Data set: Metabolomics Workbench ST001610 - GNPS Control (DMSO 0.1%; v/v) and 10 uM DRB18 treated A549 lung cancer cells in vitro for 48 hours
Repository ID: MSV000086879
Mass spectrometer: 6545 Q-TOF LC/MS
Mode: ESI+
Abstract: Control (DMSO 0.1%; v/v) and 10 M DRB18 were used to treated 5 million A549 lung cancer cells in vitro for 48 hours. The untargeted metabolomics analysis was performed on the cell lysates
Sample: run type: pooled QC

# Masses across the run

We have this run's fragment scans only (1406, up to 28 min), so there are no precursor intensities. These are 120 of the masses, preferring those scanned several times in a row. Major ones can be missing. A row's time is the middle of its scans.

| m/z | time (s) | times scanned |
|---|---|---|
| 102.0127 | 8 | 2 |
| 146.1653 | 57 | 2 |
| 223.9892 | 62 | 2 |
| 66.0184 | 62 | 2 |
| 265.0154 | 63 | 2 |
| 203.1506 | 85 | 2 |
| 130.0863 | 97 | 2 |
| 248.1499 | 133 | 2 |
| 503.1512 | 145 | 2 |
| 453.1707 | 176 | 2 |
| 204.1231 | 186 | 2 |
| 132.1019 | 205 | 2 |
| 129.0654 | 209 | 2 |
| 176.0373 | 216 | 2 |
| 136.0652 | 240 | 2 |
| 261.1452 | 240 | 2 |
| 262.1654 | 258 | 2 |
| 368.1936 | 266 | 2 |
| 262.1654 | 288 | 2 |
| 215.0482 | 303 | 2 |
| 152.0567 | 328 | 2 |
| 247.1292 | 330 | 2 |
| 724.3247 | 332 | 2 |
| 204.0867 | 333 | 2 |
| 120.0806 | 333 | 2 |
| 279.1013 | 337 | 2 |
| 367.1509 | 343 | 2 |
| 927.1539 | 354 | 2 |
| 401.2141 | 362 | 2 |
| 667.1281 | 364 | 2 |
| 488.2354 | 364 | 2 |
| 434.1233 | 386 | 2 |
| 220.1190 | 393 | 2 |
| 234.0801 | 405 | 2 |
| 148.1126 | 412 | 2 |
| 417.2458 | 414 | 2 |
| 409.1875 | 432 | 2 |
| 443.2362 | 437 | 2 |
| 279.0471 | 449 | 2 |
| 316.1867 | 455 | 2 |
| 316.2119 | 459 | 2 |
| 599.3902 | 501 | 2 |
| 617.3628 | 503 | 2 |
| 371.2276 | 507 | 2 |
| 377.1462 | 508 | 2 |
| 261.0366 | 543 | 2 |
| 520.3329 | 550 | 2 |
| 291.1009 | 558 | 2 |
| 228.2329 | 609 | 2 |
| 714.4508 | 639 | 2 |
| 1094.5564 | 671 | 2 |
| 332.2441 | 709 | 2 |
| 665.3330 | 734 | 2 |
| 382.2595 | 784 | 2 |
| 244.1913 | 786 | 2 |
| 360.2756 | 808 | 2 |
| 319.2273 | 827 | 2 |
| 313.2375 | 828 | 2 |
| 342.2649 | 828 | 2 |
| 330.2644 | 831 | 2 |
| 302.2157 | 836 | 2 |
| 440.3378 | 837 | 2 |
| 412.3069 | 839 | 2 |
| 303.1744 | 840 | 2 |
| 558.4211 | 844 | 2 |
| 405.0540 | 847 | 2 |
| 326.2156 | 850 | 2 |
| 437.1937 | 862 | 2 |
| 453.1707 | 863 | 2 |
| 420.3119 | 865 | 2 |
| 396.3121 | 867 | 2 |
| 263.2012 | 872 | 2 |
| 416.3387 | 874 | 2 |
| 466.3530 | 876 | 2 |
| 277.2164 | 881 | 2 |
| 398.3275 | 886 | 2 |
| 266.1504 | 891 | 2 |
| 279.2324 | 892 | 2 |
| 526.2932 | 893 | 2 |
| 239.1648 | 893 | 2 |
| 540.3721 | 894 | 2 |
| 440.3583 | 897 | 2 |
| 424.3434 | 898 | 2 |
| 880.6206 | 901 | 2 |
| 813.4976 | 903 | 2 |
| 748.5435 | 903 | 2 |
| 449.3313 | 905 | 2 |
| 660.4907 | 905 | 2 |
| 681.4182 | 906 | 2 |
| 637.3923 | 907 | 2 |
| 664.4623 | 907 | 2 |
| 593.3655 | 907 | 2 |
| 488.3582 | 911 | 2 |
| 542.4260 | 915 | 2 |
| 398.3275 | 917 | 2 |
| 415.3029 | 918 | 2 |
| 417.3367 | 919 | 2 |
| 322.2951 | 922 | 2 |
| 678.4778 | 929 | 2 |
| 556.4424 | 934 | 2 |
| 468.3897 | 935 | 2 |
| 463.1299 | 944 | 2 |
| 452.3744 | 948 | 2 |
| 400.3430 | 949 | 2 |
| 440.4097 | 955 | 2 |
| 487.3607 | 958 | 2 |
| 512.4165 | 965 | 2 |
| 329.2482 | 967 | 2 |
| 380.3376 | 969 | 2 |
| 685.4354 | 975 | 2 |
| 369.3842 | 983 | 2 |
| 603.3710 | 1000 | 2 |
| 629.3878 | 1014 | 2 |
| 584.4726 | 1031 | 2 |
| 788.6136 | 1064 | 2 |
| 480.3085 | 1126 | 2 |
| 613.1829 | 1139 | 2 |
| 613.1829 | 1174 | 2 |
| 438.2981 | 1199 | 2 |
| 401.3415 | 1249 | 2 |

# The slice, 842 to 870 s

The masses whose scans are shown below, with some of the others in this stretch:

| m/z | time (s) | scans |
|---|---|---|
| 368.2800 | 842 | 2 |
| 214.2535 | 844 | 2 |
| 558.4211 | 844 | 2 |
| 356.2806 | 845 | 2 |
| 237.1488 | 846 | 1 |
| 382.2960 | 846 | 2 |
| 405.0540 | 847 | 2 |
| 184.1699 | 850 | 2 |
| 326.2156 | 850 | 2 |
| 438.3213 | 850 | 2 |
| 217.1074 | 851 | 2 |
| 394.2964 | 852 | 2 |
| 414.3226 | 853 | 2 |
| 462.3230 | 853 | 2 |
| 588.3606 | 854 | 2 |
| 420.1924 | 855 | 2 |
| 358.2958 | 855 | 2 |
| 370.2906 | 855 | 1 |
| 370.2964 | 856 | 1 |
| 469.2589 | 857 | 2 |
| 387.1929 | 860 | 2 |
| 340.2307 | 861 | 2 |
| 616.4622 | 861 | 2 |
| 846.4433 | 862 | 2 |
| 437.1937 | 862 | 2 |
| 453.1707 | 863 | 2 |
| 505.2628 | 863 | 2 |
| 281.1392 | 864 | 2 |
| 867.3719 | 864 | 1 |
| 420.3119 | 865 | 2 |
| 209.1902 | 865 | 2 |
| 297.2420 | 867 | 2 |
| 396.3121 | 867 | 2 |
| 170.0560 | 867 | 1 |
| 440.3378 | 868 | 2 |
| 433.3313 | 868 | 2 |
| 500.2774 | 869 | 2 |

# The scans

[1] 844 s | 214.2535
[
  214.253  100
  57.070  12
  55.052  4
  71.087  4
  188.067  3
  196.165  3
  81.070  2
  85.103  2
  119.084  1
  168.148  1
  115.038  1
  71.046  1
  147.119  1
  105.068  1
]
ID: Composition C14H32N+; not identified further.

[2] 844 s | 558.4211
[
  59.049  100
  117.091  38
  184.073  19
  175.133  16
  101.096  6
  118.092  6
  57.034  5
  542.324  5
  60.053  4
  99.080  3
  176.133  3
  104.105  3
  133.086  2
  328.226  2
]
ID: Best structure, with high confidence: PPG (9), CC(O)COC(C)COC(C)COC(C)COC(C)COC(C)COC(C)COC(C)COC(C)CO (C27H56O10, [M+NH4]+). Confidence 0.94.
Chance of each structure for C27H56O10 [M+NH4]+:
PPG (9), CC(O)COC(C)COC(C)COC(C)COC(C)COC(C)COC(C)COC(C)COC(C)CO: 94%
not listed: 6%
Peaks:
m/z 57.034 C3H5O+
m/z 59.049 C3H7O+
m/z 101.096 C6H13O+
m/z 117.091 C6H13O2+
m/z 175.133 C9H19O3+

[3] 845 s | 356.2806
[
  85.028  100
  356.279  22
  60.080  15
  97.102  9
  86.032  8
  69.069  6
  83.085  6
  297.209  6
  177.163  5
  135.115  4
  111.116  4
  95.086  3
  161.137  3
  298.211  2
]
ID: Small ions: 97.102 C7H13+, 85.028 C4H5O2+. Often a marker: 85.028 (the acylcarnitine marker); isomers are possible. Ranked ion formulas (unconfirmed): C20H38NO4+ 0.45.

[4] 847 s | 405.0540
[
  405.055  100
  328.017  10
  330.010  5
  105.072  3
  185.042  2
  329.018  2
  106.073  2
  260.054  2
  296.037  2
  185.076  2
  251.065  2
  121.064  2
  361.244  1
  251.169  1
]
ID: Unknown.

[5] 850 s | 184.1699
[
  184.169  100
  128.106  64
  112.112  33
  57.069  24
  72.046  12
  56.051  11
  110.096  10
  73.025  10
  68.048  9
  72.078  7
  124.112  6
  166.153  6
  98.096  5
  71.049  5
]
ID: Best ion formula, uncertain: C11H22NO+. This spectrum alone may not be enough to confirm it. Confidence 0.84.
Chance of each structure for C11H21NO [M+H]+:
3-(dibutylamino)prop-2-enal, CCCCN(C=CC=O)CCCC: 11%
not listed: 89%
Peaks:
m/z 57.069 C4H9+
m/z 71.049 C4H7O+
m/z 98.096 C6H12N+ loss of C5H10O
m/z 110.096 C7H12N+ loss of C4H10O
m/z 112.112 C7H14N+ loss of C4H8O
m/z 124.112 C8H14N+ loss of C3H8O
m/z 128.106 C7H14NO+ loss of C4H8
m/z 184.169 C11H22NO+ (precursor)

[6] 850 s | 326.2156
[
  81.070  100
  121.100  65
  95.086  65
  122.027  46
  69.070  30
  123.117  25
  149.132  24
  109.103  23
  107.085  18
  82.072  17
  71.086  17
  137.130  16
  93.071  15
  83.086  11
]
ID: [M+H]+ of C18H31NO2S; best candidate, uncertain: S-farnesylcysteine, CC(C)=CCCC(C)=CCCC(C)=CCSCC(N)C(=O)O. Confidence 0.67.
Chance of each structure for C18H31NO2S [M+H]+:
S-farnesylcysteine, CC(C)=CCCC(C)=CCCC(C)=CCSCC(N)C(=O)O: 67%
CC(C)=CCCC(C)=CCCC(C)=CCNC(CS)C(=O)O: 8%
not listed: 25%
Peaks:
m/z 69.070 C5H9+
m/z 71.086 C5H11+
m/z 81.070 C6H9+
m/z 83.086 C6H11+
m/z 95.086 C7H11+
m/z 107.085 C8H11+
m/z 121.100 C9H13+
m/z 122.027 C3H8NO2S+
m/z 123.117 C9H15+
m/z 149.132 C11H17+

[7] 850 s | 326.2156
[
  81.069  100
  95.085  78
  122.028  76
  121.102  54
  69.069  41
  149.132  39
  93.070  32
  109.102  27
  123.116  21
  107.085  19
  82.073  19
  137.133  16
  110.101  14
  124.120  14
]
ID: [M+H]+ of C18H31NO2S; best candidate, uncertain: S-farnesylcysteine, CC(C)=CCCC(C)=CCCC(C)=CCSCC(N)C(=O)O. Confidence 0.67.
Chance of each structure for C18H31NO2S [M+H]+:
S-farnesylcysteine, CC(C)=CCCC(C)=CCCC(C)=CCSCC(N)C(=O)O: 67%
CC(C)=CCCC(C)=CCCC(C)=CCNC(CS)C(=O)O: 8%
not listed: 25%
Peaks:
m/z 69.069 C5H9+
m/z 81.069 C6H9+
m/z 93.070 C7H9+
m/z 95.085 C7H11+
m/z 107.085 C8H11+
m/z 109.102 C8H13+
m/z 121.102 C9H13+
m/z 122.028 C3H8NO2S+
m/z 137.133 C10H17+
m/z 149.132 C11H17+

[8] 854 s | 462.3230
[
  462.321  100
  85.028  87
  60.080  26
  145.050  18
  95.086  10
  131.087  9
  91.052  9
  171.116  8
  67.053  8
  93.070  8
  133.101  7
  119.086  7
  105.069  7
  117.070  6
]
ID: Tentatively the lipid CAR 20:5;O (C27H43NO5, [M+H]+). Confidence 0.76.
Peaks:
m/z 60.080 C3H10N+
m/z 85.028 C4H5O2+
m/z 93.070 C7H9+
m/z 95.086 C7H11+
m/z 105.069 C8H9+
m/z 117.070 C9H9+
m/z 119.086 C9H11+
m/z 133.101 C10H13+
m/z 145.050 C6H9O4+
m/z 171.116 C13H15+
m/z 462.321 C27H44NO5+ (precursor)

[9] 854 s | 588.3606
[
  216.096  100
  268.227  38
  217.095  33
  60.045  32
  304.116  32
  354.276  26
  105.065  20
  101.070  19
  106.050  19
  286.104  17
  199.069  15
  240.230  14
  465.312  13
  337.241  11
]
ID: Small ions: 106.050 C3H8NO3+, 105.065 C3H9N2O2+, 60.045 C2H6NO+.

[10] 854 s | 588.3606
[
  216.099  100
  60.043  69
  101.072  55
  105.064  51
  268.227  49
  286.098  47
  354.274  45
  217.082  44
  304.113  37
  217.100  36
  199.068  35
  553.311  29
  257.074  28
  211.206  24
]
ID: Small ions: 101.072 C4H9N2O+.

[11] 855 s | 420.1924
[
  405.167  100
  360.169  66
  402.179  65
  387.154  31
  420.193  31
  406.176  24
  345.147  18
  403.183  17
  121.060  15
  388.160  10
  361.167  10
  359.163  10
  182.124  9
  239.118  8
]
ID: C24H26N3O4+; most likely C24H25N3O4 as [M+H]+. No structure assigned. Confidence 0.85.
Peaks:
m/z 121.060 C3H9N2O3+
m/z 239.118 C15H15N2O+
m/z 360.169 C22H22N3O2+ loss of C2H4O2
m/z 361.167 C23H23NO3+•
m/z 405.167 C23H23N3O4+•
m/z 406.176 C23H24N3O4+ loss of CH2
m/z 420.193 C24H26N3O4+ (precursor)

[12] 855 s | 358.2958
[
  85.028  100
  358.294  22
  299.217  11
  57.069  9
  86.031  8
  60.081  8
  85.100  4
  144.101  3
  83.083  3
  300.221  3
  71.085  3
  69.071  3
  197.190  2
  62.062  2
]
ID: Composition C20H40NO4+; not identified further. Confidence 1.00. Likely class: Fatty Acyls.
Peaks:
m/z 57.069 C4H9+
m/z 60.081 C3H10N+
m/z 85.028 C4H5O2+
m/z 358.294 C20H40NO4+ (precursor)

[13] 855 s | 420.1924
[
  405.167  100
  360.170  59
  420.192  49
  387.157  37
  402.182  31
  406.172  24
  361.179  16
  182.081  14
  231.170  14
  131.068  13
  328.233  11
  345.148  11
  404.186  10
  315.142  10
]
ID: C24H26N3O4+; most likely C24H25N3O4 as [M+H]+. No structure assigned. Confidence 0.77.
Peaks:
m/z 182.081 C9H12NO3+
m/z 345.148 C23H21O3+ loss of CH5N3O
m/z 360.170 C22H22N3O2+ loss of C2H4O2
m/z 387.157 C23H21N3O3+•
m/z 402.182 C24H24N3O3+ loss of H2O
m/z 405.167 C23H23N3O4+•
m/z 420.192 C24H26N3O4+ (precursor)

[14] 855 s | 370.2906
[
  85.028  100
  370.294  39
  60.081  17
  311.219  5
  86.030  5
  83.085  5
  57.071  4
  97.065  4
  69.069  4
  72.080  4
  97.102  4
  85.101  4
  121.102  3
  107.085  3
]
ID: Small ions: 85.028 C4H5O2+, 60.081 C3H10N+. Often a marker: 85.028 (the acylcarnitine marker); isomers are possible.

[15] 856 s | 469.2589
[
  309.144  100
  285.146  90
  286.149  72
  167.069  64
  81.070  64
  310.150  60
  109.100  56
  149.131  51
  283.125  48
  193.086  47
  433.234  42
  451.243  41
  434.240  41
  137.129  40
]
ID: Small ions: 81.070 C6H9+.

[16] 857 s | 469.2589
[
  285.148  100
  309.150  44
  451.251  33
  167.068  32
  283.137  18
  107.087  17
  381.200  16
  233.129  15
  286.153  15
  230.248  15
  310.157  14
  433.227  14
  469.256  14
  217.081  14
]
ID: Unknown.

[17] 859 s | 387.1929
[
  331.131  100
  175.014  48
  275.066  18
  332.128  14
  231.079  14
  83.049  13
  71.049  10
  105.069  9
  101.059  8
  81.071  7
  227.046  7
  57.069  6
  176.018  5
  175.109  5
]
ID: Small ions: 105.069 C8H9+, 101.059 C5H9O2+, 83.049 C5H7O+, 71.049 C4H7O+.

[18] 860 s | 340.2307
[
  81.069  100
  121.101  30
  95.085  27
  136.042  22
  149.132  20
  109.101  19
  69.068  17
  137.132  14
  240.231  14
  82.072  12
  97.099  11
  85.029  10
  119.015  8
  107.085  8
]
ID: Likely S-[(2E,6E)-farnesyl]-cysteine methyl ester, COC(=O)C(N)CSCC=C(C)CCC=C(C)CCC=C(C)C (C19H33NO2S, [M+H]+). Confidence 0.73.
Chance of each structure for C19H33NO2S [M+H]+:
S-[(2E,6E)-farnesyl]-cysteine methyl ester, COC(=O)C(N)CSCC=C(C)CCC=C(C)CCC=C(C)C: 73%
not listed: 27%
Peaks:
m/z 81.069 C6H9+
m/z 85.029 C4H5O2+
m/z 95.085 C7H11+
m/z 107.085 C8H11+
m/z 109.101 C8H13+
m/z 119.015 C4H7O2S+
m/z 121.101 C9H13+
m/z 136.042 C4H10NO2S+
m/z 137.132 C10H17+
m/z 149.132 C11H17+

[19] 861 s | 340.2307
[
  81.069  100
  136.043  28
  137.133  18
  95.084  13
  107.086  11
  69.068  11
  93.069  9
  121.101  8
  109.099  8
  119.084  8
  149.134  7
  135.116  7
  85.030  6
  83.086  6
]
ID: Likely S-[(2E,6E)-farnesyl]-cysteine methyl ester, COC(=O)C(N)CSCC=C(C)CCC=C(C)CCC=C(C)C (C19H33NO2S, [M+H]+). Confidence 0.73. Likely class: Prenol lipids.
Chance of each structure for C19H33NO2S [M+H]+:
S-[(2E,6E)-farnesyl]-cysteine methyl ester, COC(=O)C(N)CSCC=C(C)CCC=C(C)CCC=C(C)C: 73%
not listed: 27%
Peaks:
m/z 81.069 C6H9+
m/z 83.086 C6H11+
m/z 93.069 C7H9+
m/z 107.086 C8H11+
m/z 121.101 C9H13+
m/z 135.116 C10H15+
m/z 136.043 C4H10NO2S+
m/z 137.133 C10H17+

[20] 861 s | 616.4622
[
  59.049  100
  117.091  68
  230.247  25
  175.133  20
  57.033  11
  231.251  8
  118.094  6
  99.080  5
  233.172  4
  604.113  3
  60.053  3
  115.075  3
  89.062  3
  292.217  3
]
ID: Composition C30H66NO11+; not identified further. Confidence 0.99.
Peaks:
m/z 57.033 C3H5O+
m/z 59.049 C3H7O+
m/z 99.080 C6H11O+
m/z 117.091 C6H13O2+
m/z 175.133 C9H19O3+
m/z 230.247 C14H32NO+

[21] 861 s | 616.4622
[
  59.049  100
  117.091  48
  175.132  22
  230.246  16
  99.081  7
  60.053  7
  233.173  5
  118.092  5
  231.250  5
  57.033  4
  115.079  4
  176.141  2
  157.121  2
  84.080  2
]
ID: Likely PPG (10), CC(O)COC(C)COC(C)COC(C)COC(C)COC(C)COC(C)COC(C)COC(C)COC(C)CO (C30H62O11, [M+NH4]+). Confidence 0.79.
Chance of each structure for C30H62O11 [M+NH4]+:
PPG (10), CC(O)COC(C)COC(C)COC(C)COC(C)COC(C)COC(C)COC(C)COC(C)COC(C)CO: 79%
CC(O)COC(C)COC(C)COC(C)COC(C)COCC(C)OCC(C)OCC(C)OCC(C)OCC(C)O: 6%
not listed: 15%
Peaks:
m/z 57.033 C3H5O+
m/z 59.049 C3H7O+
m/z 117.091 C6H13O2+
m/z 175.132 C9H19O3+

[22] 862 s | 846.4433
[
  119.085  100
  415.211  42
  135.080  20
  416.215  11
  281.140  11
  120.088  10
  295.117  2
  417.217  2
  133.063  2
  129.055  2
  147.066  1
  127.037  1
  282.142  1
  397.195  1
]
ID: Small ions: 135.080 C9H11O+, 119.085 C9H11+.

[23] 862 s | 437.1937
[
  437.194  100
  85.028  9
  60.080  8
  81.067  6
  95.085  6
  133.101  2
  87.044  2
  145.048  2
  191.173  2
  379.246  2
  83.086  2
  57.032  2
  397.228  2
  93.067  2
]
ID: [M+Na]+ of C24H30O6; best candidate, uncertain: Eplerenone, COC(=O)C1CC2=CC(=O)CCC2(C)C23OC2CC2(C)C(CCC24CCC(=O)O4)C13. Confidence 0.58.
Chance of each structure for C24H30O6 [M+Na]+:
Eplerenone, COC(=O)C1CC2=CC(=O)CCC2(C)C23OC2CC2(C)C(CCC24CCC(=O)O4)C13: 58%
not listed: 42%
Peaks:
m/z 83.086 C6H11+
m/z 85.028 C4H5O2+
m/z 87.044 C4H7O2+
m/z 95.085 C7H11+
m/z 133.101 C10H13+
m/z 437.194 C24H30NaO6+ (precursor)

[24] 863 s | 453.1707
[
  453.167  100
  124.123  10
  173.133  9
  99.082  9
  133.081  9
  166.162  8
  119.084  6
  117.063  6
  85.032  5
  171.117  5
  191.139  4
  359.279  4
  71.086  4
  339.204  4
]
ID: Small ions: 173.133 C13H17+, 171.117 C13H15+.

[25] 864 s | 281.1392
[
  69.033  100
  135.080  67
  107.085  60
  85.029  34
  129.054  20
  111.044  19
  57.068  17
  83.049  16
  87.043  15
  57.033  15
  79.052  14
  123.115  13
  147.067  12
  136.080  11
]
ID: Composition C15H21O5+; not identified further. Confidence 1.00.
Chance of each structure for C15H22O6 [M+H-H2O]+:
Cc1ccc(C2OC(CO)C(O)C(C(O)CO)O2)cc1C: 27%
Cc1ccc(C2OCC(O)C(C(O)C(O)CO)O2)cc1C: 9%
Cc1ccc(C2OCC(O)C(C(O)C(O)CO)O2)c(C)c1: 7%
not listed: 57%
Peaks:
m/z 57.033 C3H5O+
m/z 69.033 C4H5O+
m/z 83.049 C5H7O+
m/z 87.043 C4H7O2+
m/z 107.085 C8H11+
m/z 111.044 C6H7O2+
m/z 129.054 C6H9O3+
m/z 135.080 C9H11O+

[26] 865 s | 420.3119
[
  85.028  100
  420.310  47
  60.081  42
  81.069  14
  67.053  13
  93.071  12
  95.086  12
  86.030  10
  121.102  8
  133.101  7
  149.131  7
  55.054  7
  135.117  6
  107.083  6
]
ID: Tentatively the lipid CAR 18:4 (C25H41NO4, [M+H]+). Confidence 0.52.
Peaks:
m/z 55.054 C4H7+
m/z 60.081 C3H10N+
m/z 81.069 C6H9+
m/z 85.028 C4H5O2+
m/z 95.086 C7H11+
m/z 121.102 C9H13+
m/z 133.101 C10H13+
m/z 135.117 C10H15+
m/z 420.310 C25H42NO4+ (precursor)

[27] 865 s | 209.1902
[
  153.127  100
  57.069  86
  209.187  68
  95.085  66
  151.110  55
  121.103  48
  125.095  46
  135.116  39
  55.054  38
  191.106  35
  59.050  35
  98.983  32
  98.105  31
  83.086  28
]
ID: Losses from the precursor: C4H8 to 153.127. Small ions: 135.116 C10H15+, 95.085 C7H11+, 83.086 C6H11+, 59.050 C3H7O+, 57.069 C4H9+, 55.054 C4H7+.

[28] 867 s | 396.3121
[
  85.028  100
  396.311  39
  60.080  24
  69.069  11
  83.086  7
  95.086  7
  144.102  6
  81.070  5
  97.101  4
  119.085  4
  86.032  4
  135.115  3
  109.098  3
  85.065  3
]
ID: CAR 16:2, C23H41NO4, [M+H]+; acylcarnitine by its class-specific fragments. Double-bond position and branching are not determined.
Peaks:
m/z 60.080 C3H10N+
m/z 69.069 C5H9+
m/z 81.070 C6H9+
m/z 83.086 C6H11+
m/z 85.028 C4H5O2+
m/z 95.086 C7H11+
m/z 97.101 C7H13+
m/z 119.085 C9H11+
m/z 144.102 C7H14NO2+
m/z 396.311 C23H42NO4+ (precursor)

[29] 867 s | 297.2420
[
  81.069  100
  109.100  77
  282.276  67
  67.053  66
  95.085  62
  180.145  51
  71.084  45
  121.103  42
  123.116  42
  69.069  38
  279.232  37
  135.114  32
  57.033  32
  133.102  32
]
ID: Best ion formula, uncertain: C18H33O3+. Much of the strong signal is not assigned to this ion.

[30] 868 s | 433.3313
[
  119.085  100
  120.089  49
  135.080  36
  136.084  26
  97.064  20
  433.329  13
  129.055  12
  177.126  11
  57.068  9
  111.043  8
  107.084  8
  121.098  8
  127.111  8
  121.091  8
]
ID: Composition C27H45O4+; not identified further. Confidence 0.93.
Chance of each structure:
Calcitetrol, C=C1C(=CC=C2CCCC3(C)C2CCC3C(C)CCC(O)C(C)(C)O)CC(O)CC1O as [M+H]+: 27%
CCC1C(O)C2C(CC(O)C3(C)C(C(C)CC(C)C(=O)O)CCC23)C2(C)CCC(O)CC12 as [M+H-H2O]+: 3%
not listed: 70%
Peaks:
m/z 97.064 C6H9O+
m/z 111.043 C6H7O2+
m/z 119.085 C9H11+
m/z 127.111 C8H15O+
m/z 129.055 C6H9O3+
m/z 135.080 C9H11O+
m/z 177.126 C12H17O+
m/z 433.329 C27H45O4+ (precursor)

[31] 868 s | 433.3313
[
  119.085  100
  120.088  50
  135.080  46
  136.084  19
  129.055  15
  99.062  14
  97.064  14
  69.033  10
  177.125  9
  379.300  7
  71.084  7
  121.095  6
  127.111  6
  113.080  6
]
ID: Best ion formula, uncertain: C27H45O4+. Confidence 0.69.
Peaks:
m/z 69.033 C4H5O+
m/z 97.064 C6H9O+
m/z 119.085 C9H11+
m/z 129.055 C6H9O3+
m/z 135.080 C9H11O+
m/z 379.300 C27H39O+ loss of 3 H2O

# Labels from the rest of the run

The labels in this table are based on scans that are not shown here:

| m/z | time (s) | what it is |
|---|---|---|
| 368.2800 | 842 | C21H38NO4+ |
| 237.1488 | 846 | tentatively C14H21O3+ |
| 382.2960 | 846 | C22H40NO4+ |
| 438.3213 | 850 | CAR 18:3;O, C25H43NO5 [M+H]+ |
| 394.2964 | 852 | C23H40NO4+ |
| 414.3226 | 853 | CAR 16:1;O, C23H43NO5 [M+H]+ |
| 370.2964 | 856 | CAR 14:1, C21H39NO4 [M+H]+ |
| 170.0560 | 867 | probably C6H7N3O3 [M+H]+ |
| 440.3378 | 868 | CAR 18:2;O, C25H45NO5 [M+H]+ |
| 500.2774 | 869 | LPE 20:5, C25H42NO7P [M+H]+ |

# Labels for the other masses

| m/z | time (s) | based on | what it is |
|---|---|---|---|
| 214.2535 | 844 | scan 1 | probably C14H32N+ |
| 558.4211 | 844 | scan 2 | PPG (9), C27H56O10 [M+NH4]+, usually a lab contaminant |
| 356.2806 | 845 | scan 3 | unknown |
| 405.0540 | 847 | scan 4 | unknown |
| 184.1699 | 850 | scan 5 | tentatively C11H22NO+ |
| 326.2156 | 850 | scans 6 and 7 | tentatively S-farnesylcysteine, C18H31NO2S [M+H]+ |
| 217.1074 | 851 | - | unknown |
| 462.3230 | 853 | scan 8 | tentatively CAR 20:5;O, C27H43NO5 [M+H]+ |
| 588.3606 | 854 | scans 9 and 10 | unknown |
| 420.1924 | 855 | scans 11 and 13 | probably C24H25N3O4 [M+H]+ |
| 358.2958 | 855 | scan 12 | C20H40NO4+ |
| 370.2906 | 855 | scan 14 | unknown |
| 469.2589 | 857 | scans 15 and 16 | unknown |
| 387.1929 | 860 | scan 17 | unknown |
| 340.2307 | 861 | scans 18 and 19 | likely S-[(2E,6E)-farnesyl]-cysteine methyl ester, C19H33NO2S [M+H]+ |
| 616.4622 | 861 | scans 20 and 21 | likely PPG (10), C30H62O11 [M+NH4]+, usually a lab contaminant |
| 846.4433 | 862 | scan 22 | unknown |
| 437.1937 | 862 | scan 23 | tentatively Eplerenone, C24H30O6 [M+Na]+ |
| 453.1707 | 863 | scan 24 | unknown |
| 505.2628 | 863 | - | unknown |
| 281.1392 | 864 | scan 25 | C15H21O5+ |
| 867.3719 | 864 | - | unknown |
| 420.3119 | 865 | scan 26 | tentatively CAR 18:4, C25H41NO4 [M+H]+ |
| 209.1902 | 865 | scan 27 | unknown |
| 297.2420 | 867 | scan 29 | tentatively C18H33O3+ (the spectrum may be mixed) |
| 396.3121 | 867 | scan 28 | CAR 16:2, C23H41NO4 [M+H]+ |
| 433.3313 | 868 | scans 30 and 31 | C27H45O4+ |